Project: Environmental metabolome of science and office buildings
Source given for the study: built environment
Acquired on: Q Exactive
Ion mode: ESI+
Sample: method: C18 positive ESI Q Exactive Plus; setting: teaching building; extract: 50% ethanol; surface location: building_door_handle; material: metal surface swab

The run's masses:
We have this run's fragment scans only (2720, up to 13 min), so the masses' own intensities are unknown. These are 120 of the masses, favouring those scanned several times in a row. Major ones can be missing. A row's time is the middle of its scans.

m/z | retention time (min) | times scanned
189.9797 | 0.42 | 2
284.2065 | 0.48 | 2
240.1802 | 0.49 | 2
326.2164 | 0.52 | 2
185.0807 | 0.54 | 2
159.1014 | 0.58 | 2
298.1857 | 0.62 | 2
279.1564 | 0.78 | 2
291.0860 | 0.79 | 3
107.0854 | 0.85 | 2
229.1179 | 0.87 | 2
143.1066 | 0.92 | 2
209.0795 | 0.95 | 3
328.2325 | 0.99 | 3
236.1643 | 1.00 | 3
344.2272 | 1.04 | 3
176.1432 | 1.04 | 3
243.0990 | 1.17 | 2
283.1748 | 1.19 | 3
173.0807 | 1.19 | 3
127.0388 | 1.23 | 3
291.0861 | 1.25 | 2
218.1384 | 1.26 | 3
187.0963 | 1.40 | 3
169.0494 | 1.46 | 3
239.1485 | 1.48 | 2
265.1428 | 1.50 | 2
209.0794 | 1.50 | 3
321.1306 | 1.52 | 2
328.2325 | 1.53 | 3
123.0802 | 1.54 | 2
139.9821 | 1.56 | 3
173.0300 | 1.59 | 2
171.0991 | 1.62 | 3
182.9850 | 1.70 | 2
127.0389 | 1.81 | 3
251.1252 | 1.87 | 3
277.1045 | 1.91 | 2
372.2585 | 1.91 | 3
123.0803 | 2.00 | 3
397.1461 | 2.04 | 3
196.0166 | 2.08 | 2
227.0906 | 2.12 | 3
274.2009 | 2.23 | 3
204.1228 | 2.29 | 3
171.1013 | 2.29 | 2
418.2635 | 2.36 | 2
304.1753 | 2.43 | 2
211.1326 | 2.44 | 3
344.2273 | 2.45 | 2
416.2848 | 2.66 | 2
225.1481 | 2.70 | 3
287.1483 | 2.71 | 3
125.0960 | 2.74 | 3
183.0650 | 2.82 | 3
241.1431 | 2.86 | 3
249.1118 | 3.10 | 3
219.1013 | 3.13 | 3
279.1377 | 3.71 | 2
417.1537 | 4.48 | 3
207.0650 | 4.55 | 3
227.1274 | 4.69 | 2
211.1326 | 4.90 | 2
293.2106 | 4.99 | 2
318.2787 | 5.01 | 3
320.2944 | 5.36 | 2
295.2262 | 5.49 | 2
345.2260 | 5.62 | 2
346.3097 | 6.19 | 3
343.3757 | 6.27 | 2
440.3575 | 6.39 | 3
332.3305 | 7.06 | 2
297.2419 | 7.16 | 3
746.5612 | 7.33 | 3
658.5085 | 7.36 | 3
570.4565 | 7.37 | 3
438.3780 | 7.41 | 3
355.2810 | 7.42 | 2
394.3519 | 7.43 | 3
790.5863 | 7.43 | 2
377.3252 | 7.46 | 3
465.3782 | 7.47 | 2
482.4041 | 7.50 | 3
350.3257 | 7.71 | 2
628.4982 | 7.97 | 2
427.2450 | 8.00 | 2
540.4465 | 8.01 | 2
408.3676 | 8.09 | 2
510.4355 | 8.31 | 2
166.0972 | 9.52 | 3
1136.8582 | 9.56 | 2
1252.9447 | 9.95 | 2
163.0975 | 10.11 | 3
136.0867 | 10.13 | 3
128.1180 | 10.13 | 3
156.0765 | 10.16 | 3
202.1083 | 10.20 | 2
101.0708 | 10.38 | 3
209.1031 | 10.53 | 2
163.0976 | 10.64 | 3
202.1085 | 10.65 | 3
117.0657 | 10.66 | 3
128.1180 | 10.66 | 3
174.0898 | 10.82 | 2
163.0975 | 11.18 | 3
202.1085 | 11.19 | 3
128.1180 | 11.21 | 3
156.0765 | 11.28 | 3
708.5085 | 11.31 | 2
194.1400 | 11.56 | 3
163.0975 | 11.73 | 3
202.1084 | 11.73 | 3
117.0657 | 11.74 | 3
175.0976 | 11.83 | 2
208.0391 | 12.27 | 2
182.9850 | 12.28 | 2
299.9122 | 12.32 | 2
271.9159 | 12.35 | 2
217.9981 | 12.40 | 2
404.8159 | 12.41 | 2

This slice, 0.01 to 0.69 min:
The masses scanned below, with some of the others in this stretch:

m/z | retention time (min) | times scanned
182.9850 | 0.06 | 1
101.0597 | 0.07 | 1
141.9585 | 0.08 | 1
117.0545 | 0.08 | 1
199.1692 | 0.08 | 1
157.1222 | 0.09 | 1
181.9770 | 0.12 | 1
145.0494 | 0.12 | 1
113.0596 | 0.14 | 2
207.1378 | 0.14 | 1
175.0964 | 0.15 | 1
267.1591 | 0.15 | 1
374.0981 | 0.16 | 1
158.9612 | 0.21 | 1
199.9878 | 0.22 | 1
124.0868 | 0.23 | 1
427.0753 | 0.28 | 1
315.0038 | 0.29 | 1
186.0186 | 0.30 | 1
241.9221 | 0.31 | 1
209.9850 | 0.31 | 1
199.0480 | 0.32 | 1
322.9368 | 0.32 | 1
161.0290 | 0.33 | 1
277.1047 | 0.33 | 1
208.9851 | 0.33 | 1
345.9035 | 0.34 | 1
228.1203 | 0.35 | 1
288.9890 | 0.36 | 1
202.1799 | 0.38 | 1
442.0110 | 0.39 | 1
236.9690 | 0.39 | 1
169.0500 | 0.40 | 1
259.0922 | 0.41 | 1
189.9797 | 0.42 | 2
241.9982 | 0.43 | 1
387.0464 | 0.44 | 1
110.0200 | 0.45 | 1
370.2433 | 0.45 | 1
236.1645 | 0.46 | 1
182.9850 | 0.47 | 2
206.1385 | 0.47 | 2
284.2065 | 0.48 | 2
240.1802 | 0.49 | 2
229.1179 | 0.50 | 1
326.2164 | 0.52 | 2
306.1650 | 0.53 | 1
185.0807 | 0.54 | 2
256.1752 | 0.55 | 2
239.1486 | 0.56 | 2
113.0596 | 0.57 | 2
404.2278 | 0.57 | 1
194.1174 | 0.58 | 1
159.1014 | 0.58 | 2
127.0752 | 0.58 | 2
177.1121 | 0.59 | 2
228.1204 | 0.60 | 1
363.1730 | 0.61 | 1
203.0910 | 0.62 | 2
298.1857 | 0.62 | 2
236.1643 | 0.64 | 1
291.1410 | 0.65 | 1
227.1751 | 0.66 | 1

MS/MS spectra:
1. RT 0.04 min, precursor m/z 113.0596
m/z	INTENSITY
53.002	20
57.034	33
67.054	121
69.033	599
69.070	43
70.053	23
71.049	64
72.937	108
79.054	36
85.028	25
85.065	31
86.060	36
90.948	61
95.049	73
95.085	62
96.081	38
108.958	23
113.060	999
Composition C6H9O2+; not identified further.
Candidates for C6H10O3 [M+H-H2O]+, with the chance of each: (Hydroxyethyl)methacrylate, C=C(C)C(=O)OCCO, p=14% | not listed, p=86%
Assigned peaks: 57.034 C3H5O+ (loss of C3H4O) | 67.054 C5H7+ (loss of CH2O2) | 69.033 C4H5O+ (loss of C2H4O) | 69.070 C5H9+ (loss of CO2) | 71.049 C4H7O+ (loss of C2H2O) | 85.028 C4H5O2+ (loss of C2H4) | 85.065 C5H9O+ (loss of CO) | 95.049 C6H7O+ (loss of H2O) | 113.060 C6H9O2+ precursor

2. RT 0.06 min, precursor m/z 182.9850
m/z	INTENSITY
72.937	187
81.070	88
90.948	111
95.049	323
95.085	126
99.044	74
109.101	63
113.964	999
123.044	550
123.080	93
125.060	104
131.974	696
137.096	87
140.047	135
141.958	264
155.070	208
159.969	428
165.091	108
Likely iron adduct ion: FeC5H7N2O2+.

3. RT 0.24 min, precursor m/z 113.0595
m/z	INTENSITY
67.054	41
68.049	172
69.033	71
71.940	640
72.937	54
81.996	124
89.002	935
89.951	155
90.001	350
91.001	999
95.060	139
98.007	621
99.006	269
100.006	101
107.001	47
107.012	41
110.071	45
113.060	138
Ion formula probably C6H9O2+. Much of the strong signal is not assigned to this ion.

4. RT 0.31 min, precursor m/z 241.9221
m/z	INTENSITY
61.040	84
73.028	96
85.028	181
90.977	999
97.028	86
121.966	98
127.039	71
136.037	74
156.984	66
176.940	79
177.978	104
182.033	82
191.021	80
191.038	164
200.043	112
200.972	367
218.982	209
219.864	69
Not annotated.

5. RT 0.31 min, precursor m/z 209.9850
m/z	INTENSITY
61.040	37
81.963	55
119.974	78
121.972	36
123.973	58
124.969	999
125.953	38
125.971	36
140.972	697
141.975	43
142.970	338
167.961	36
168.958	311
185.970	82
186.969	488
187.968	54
Likely inorganic or metal-containing ion.

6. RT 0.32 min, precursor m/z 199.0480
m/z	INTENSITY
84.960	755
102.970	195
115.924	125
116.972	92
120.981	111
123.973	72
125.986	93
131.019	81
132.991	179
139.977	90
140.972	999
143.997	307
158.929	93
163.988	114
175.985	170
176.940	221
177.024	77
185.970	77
Likely calcium adduct ion: CaC3H12N4O2Na+.

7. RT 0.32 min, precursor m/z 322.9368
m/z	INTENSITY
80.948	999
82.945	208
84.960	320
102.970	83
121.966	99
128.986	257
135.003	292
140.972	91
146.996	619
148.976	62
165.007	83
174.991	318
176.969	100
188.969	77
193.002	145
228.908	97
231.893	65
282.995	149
Likely inorganic or metal-containing ion.

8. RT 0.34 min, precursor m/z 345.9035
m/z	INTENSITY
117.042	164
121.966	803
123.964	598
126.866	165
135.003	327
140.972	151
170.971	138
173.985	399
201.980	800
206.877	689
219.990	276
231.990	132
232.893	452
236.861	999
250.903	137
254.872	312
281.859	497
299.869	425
Likely inorganic or metal-containing ion.

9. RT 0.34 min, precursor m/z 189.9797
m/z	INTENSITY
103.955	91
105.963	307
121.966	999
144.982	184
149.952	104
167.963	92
Likely inorganic or metal-containing ion.

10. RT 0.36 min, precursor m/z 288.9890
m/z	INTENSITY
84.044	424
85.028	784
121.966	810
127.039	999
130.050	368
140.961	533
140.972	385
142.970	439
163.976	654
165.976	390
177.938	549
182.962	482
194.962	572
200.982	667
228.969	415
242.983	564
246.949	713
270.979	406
Likely inorganic or metal-containing ion.

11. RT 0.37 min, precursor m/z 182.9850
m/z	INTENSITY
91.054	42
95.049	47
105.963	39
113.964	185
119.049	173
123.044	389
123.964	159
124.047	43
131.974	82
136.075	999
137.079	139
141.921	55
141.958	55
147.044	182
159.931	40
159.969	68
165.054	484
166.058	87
Likely iron adduct ion: FeC5H7N2O2+. A better scan would help confirm this.

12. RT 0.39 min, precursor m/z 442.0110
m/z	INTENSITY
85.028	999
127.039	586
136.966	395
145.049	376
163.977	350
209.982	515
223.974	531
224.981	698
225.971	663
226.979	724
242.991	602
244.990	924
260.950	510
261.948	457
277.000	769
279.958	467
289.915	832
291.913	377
Likely inorganic or metal-containing ion.

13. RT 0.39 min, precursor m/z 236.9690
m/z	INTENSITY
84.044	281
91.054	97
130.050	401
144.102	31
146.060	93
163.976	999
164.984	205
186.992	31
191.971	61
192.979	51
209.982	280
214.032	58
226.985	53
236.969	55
Likely iron adduct ion: FeC5H9O7+.

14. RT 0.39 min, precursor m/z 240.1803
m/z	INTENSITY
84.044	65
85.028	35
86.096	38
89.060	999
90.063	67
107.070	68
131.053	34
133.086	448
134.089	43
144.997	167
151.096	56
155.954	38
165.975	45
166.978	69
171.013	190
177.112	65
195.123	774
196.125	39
Likely formula C10H22O5 ([M+NH4]+, ion C10H26NO5+).
Candidates for C10H22O5 [M+NH4]+, with the chance of each: 3,6,9,12-Tetraoxatetradecan-1-ol, CCOCCOCCOCCOCCO, p=20% | not listed, p=80%
Assigned peaks: 89.060 C4H9O2+ | 107.070 C4H11O3+ (loss of C6H15NO2) | 151.096 C6H15O4+ (loss of C4H11NO) | 177.112 C8H17O4+ | 195.123 C8H19O5+ (loss of C2H7N)

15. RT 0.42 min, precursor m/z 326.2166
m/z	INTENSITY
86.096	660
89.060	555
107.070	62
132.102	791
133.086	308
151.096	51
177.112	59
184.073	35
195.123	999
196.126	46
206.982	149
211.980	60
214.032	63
Ion formula probably C14H32NO7+. This ion alone may not settle the call.
Assigned peaks: 86.096 C5H12N+ | 89.060 C4H9O2+ | 107.070 C4H11O3+ | 132.102 C6H14NO2+ (loss of C8H18O5) | 133.086 C6H13O3+ (loss of C8H19NO4) | 151.096 C6H15O4+ (loss of C8H17NO3) | 177.112 C8H17O4+ (loss of C6H15NO3) | 195.123 C8H19O5+ (loss of C6H13NO2)

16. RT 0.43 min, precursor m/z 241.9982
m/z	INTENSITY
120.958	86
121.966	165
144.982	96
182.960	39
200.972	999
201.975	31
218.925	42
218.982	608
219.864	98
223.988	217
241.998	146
Likely inorganic or metal-containing ion.

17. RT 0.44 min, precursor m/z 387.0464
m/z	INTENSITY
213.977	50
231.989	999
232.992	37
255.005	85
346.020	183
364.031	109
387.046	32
Tentative formulas, best first: C12H16N2NaO9S+, score 0.82. Top candidate: [M+Na]+ of C12H16N2O9S. Assuming C12H16N2NaO9S+: assigned ions: 346.020 C10H13NNaO9S+, 255.005 C7H8N2NaO5S+, 231.989 C5H7NNaO6S+, 213.977 C5H5NNaO5S+.

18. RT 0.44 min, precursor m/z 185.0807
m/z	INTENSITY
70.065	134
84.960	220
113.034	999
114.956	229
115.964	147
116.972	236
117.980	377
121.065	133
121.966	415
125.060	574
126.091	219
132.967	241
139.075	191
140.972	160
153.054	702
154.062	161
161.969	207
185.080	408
Neutral losses: CH4O to 153.054, CH2O2 to 139.075, C2H4O2 to 125.060, CH2O2 + H2O to 121.065. By mass alone: 153.054 C8H9O3+, 139.075 C8H11O2+, 125.060 C7H9O2+, 121.065 C8H9O+, 113.034 C4H5N2O2+.

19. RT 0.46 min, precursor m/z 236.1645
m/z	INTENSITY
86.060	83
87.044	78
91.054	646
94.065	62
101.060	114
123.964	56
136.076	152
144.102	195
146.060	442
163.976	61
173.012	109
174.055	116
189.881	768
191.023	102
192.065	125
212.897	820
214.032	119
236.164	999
Composition C14H22NO2+; not identified further. A better scan would help confirm this. Much of the strong signal is not assigned to this ion.

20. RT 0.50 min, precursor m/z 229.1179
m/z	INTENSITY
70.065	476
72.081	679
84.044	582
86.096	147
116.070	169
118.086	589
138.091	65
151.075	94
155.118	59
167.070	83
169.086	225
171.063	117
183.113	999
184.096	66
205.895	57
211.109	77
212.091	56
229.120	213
Composition C10H17N2O4+; not identified further. Class: Carboxylic acids and derivatives.
Candidates for C10H16N2O4 [M+H]+, with the chance of each: Pyroglutamylvaline, CC(C)C(NC(=O)C1CCC(=O)N1)C(=O)O, p=29% | 3-(3,6-dioxo-5-propan-2-ylpiperazin-2-yl)propanoic acid, CC(C)C1NC(=O)C(CCC(=O)O)NC1=O, p=7% | not listed, p=64%
Assigned peaks: 70.065 C4H8N+ (loss of C6H9NO4) | 72.081 C4H10N+ (loss of C6H7NO4) | 84.044 C4H6NO+ (loss of C6H11NO3) | 86.096 C5H12N+ (loss of C5H5NO4) | 116.070 C5H10NO2+ (loss of C5H7NO2) | 118.086 C5H12NO2+ (loss of C5H5NO2) | 138.091 C8H12NO+ (loss of C2H5NO3) | 151.075 C9H11O2+ (loss of CH6N2O2) | 155.118 C8H15N2O+ (loss of C2H2O3) | 167.070 C9H11O3+ (loss of CH6N2O) | 169.086 C9H13O3+ (loss of CH4N2O) | 183.113 C9H15N2O2+ (loss of CH2O2) | 184.096 C9H14NO3+ (loss of CH3NO) | 212.091 C10H14NO4+ (loss of NH3) | 229.120 C10H17N2O4+ precursor

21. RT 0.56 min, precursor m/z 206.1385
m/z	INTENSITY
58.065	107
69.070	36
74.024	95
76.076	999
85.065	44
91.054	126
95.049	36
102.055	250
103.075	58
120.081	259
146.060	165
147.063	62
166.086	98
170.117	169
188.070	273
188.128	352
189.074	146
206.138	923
C9H19NO4, [M+H]+: Dexpanthenol or an isomer (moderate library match). CC(C)(CO)C(O)C(=O)NCCCO.
Assigned peaks: 58.065 C3H8N+ (loss of C6H12O4) | 69.070 C5H9+ (loss of C4H11NO4) | 74.024 C2H4NO2+ (loss of C7H16O2) | 76.076 C3H10NO+ (loss of C6H10O3) | 85.065 C5H9O+ (loss of C4H11NO3) | 95.049 C6H7O+ | 102.055 C4H8NO2+ (loss of C5H12O2) | 103.075 C5H11O2+ (loss of C4H9NO2) | 170.117 C9H16NO2+ (loss of 2 H2O) | 188.128 C9H18NO3+ (loss of H2O) | 206.138 C9H20NO4+ precursor

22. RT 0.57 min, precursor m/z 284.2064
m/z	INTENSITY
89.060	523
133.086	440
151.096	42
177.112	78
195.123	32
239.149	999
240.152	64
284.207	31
Tentatively 3,6,9,12,15-Pentaoxaheptadecan-1-ol, CCOCCOCCOCCOCCOCCO (C12H26O6, [M+NH4]+). Class: Organooxygen compounds.
Candidates for C12H26O6 [M+NH4]+, with the chance of each: 3,6,9,12,15-Pentaoxaheptadecan-1-ol, CCOCCOCCOCCOCCOCCO, p=55% | not listed, p=45%
Assigned peaks: 89.060 C4H9O2+ | 133.086 C6H13O3+ | 151.096 C6H15O4+ (loss of C6H15NO2) | 239.149 C10H23O6+ (loss of C2H7N) | 284.207 C12H30NO6+ precursor

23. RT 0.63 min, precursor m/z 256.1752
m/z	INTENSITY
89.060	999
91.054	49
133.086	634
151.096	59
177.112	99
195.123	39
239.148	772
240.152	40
C10H22O6, seen as [M+NH4]+; assigned to pentaethylene glycol, OCCOCCOCCOCCOCCO.
Candidates for C10H22O6 [M+NH4]+, with the chance of each: pentaethylene glycol, OCCOCCOCCOCCOCCO, p=91% | not listed, p=9%
Assigned peaks: 89.060 C4H9O2+ (*CCOCCO) | 91.054 C7H7+ | 133.086 C6H13O3+ (*CCOCCOCCO) | 151.096 C6H15O4+ (*OCCOCCOCCO) | 177.112 C8H17O4+ (*CCOCCOCCOCCO) | 239.148 C10H23O6+ (loss of NH3)

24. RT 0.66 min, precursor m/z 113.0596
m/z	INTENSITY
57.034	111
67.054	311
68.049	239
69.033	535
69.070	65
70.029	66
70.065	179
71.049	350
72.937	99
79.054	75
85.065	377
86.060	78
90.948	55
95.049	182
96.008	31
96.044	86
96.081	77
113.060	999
Neutral losses: H2O to 95.049, CO to 85.065, C2H2O to 71.049, CH2O2 to 67.054. By mass alone: 95.049 C6H7O+, 85.065 C5H9O+, 79.054 C6H7+, 71.049 C4H7O+, 70.029 C3H4NO+, 69.070 C5H9+, 69.033 C4H5O+, 68.049 C4H6N+, 67.054 C5H7+, 57.034 C3H5O+.

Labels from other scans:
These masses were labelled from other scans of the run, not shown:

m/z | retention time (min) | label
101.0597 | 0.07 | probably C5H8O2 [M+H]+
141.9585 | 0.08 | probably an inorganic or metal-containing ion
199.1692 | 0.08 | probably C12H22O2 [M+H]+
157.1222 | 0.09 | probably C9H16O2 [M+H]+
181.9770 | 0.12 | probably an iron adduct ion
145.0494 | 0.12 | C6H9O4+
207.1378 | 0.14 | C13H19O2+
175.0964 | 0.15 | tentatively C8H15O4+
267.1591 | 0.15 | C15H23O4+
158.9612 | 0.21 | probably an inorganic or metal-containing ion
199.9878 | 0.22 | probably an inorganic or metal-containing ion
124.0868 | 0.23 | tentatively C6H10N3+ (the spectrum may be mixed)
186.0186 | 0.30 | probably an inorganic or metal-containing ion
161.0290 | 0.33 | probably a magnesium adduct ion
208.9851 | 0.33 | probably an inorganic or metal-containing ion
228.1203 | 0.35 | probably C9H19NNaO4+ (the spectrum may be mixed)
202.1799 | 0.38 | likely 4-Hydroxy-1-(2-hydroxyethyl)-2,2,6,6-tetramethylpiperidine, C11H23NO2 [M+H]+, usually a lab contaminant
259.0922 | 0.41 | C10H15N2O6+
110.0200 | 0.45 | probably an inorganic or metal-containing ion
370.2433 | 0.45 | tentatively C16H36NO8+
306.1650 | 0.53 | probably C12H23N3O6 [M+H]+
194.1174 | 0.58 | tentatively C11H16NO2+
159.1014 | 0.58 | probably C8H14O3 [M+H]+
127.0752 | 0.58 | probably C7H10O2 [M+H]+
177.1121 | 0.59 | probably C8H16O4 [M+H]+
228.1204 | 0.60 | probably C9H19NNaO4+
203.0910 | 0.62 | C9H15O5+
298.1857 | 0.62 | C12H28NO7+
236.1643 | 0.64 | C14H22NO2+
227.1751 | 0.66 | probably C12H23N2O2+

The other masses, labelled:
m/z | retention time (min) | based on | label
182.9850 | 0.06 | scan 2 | probably an iron adduct ion
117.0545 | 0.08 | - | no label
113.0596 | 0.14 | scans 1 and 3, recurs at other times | C6H9O2+ (perhaps background, or a peak's tail)
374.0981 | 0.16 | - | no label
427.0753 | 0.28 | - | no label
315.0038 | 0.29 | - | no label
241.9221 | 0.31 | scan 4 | no label
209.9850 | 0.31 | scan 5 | probably an inorganic or metal-containing ion
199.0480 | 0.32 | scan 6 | probably a calcium adduct ion
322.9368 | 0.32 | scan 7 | probably an inorganic or metal-containing ion
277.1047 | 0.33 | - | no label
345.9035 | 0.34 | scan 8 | probably an inorganic or metal-containing ion
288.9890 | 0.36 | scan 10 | probably an inorganic or metal-containing ion
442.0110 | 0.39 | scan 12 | probably an inorganic or metal-containing ion
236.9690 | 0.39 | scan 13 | probably an iron adduct ion
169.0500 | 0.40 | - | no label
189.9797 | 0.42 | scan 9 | probably an inorganic or metal-containing ion
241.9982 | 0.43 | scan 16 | probably an inorganic or metal-containing ion
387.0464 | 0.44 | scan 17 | no label
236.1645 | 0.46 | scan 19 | probably C14H22NO2+ (the spectrum may be mixed)
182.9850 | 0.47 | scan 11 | probably an iron adduct ion
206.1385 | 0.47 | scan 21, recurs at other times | tentatively Dexpanthenol or an isomer, C9H19NO4 [M+H]+ (perhaps background, or a peak's tail)
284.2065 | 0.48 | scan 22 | tentatively 3,6,9,12,15-Pentaoxaheptadecan-1-ol, C12H26O6 [M+NH4]+, usually a lab contaminant
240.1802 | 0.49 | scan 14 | probably C10H22O5 [M+NH4]+
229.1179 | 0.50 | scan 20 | C10H17N2O4+
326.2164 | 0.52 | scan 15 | tentatively C14H32NO7+
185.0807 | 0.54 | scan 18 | no label
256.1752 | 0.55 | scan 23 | pentaethylene glycol, C10H22O6 [M+NH4]+, usually a lab contaminant
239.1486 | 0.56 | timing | probably [M+H]+ of the molecule that gives 256.1752 (pentaethylene glycol), usually a lab contaminant
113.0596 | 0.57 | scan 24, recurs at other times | no label (perhaps background, or a peak's tail)
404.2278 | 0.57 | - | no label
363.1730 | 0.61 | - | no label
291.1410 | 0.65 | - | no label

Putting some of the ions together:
- At 0.55 min, 2 masses probably come from one molecule, pentaethylene glycol (C10H22O6), usually a lab contaminant: 256.1752 [M+NH4]+ and 239.1486 [M+H]+.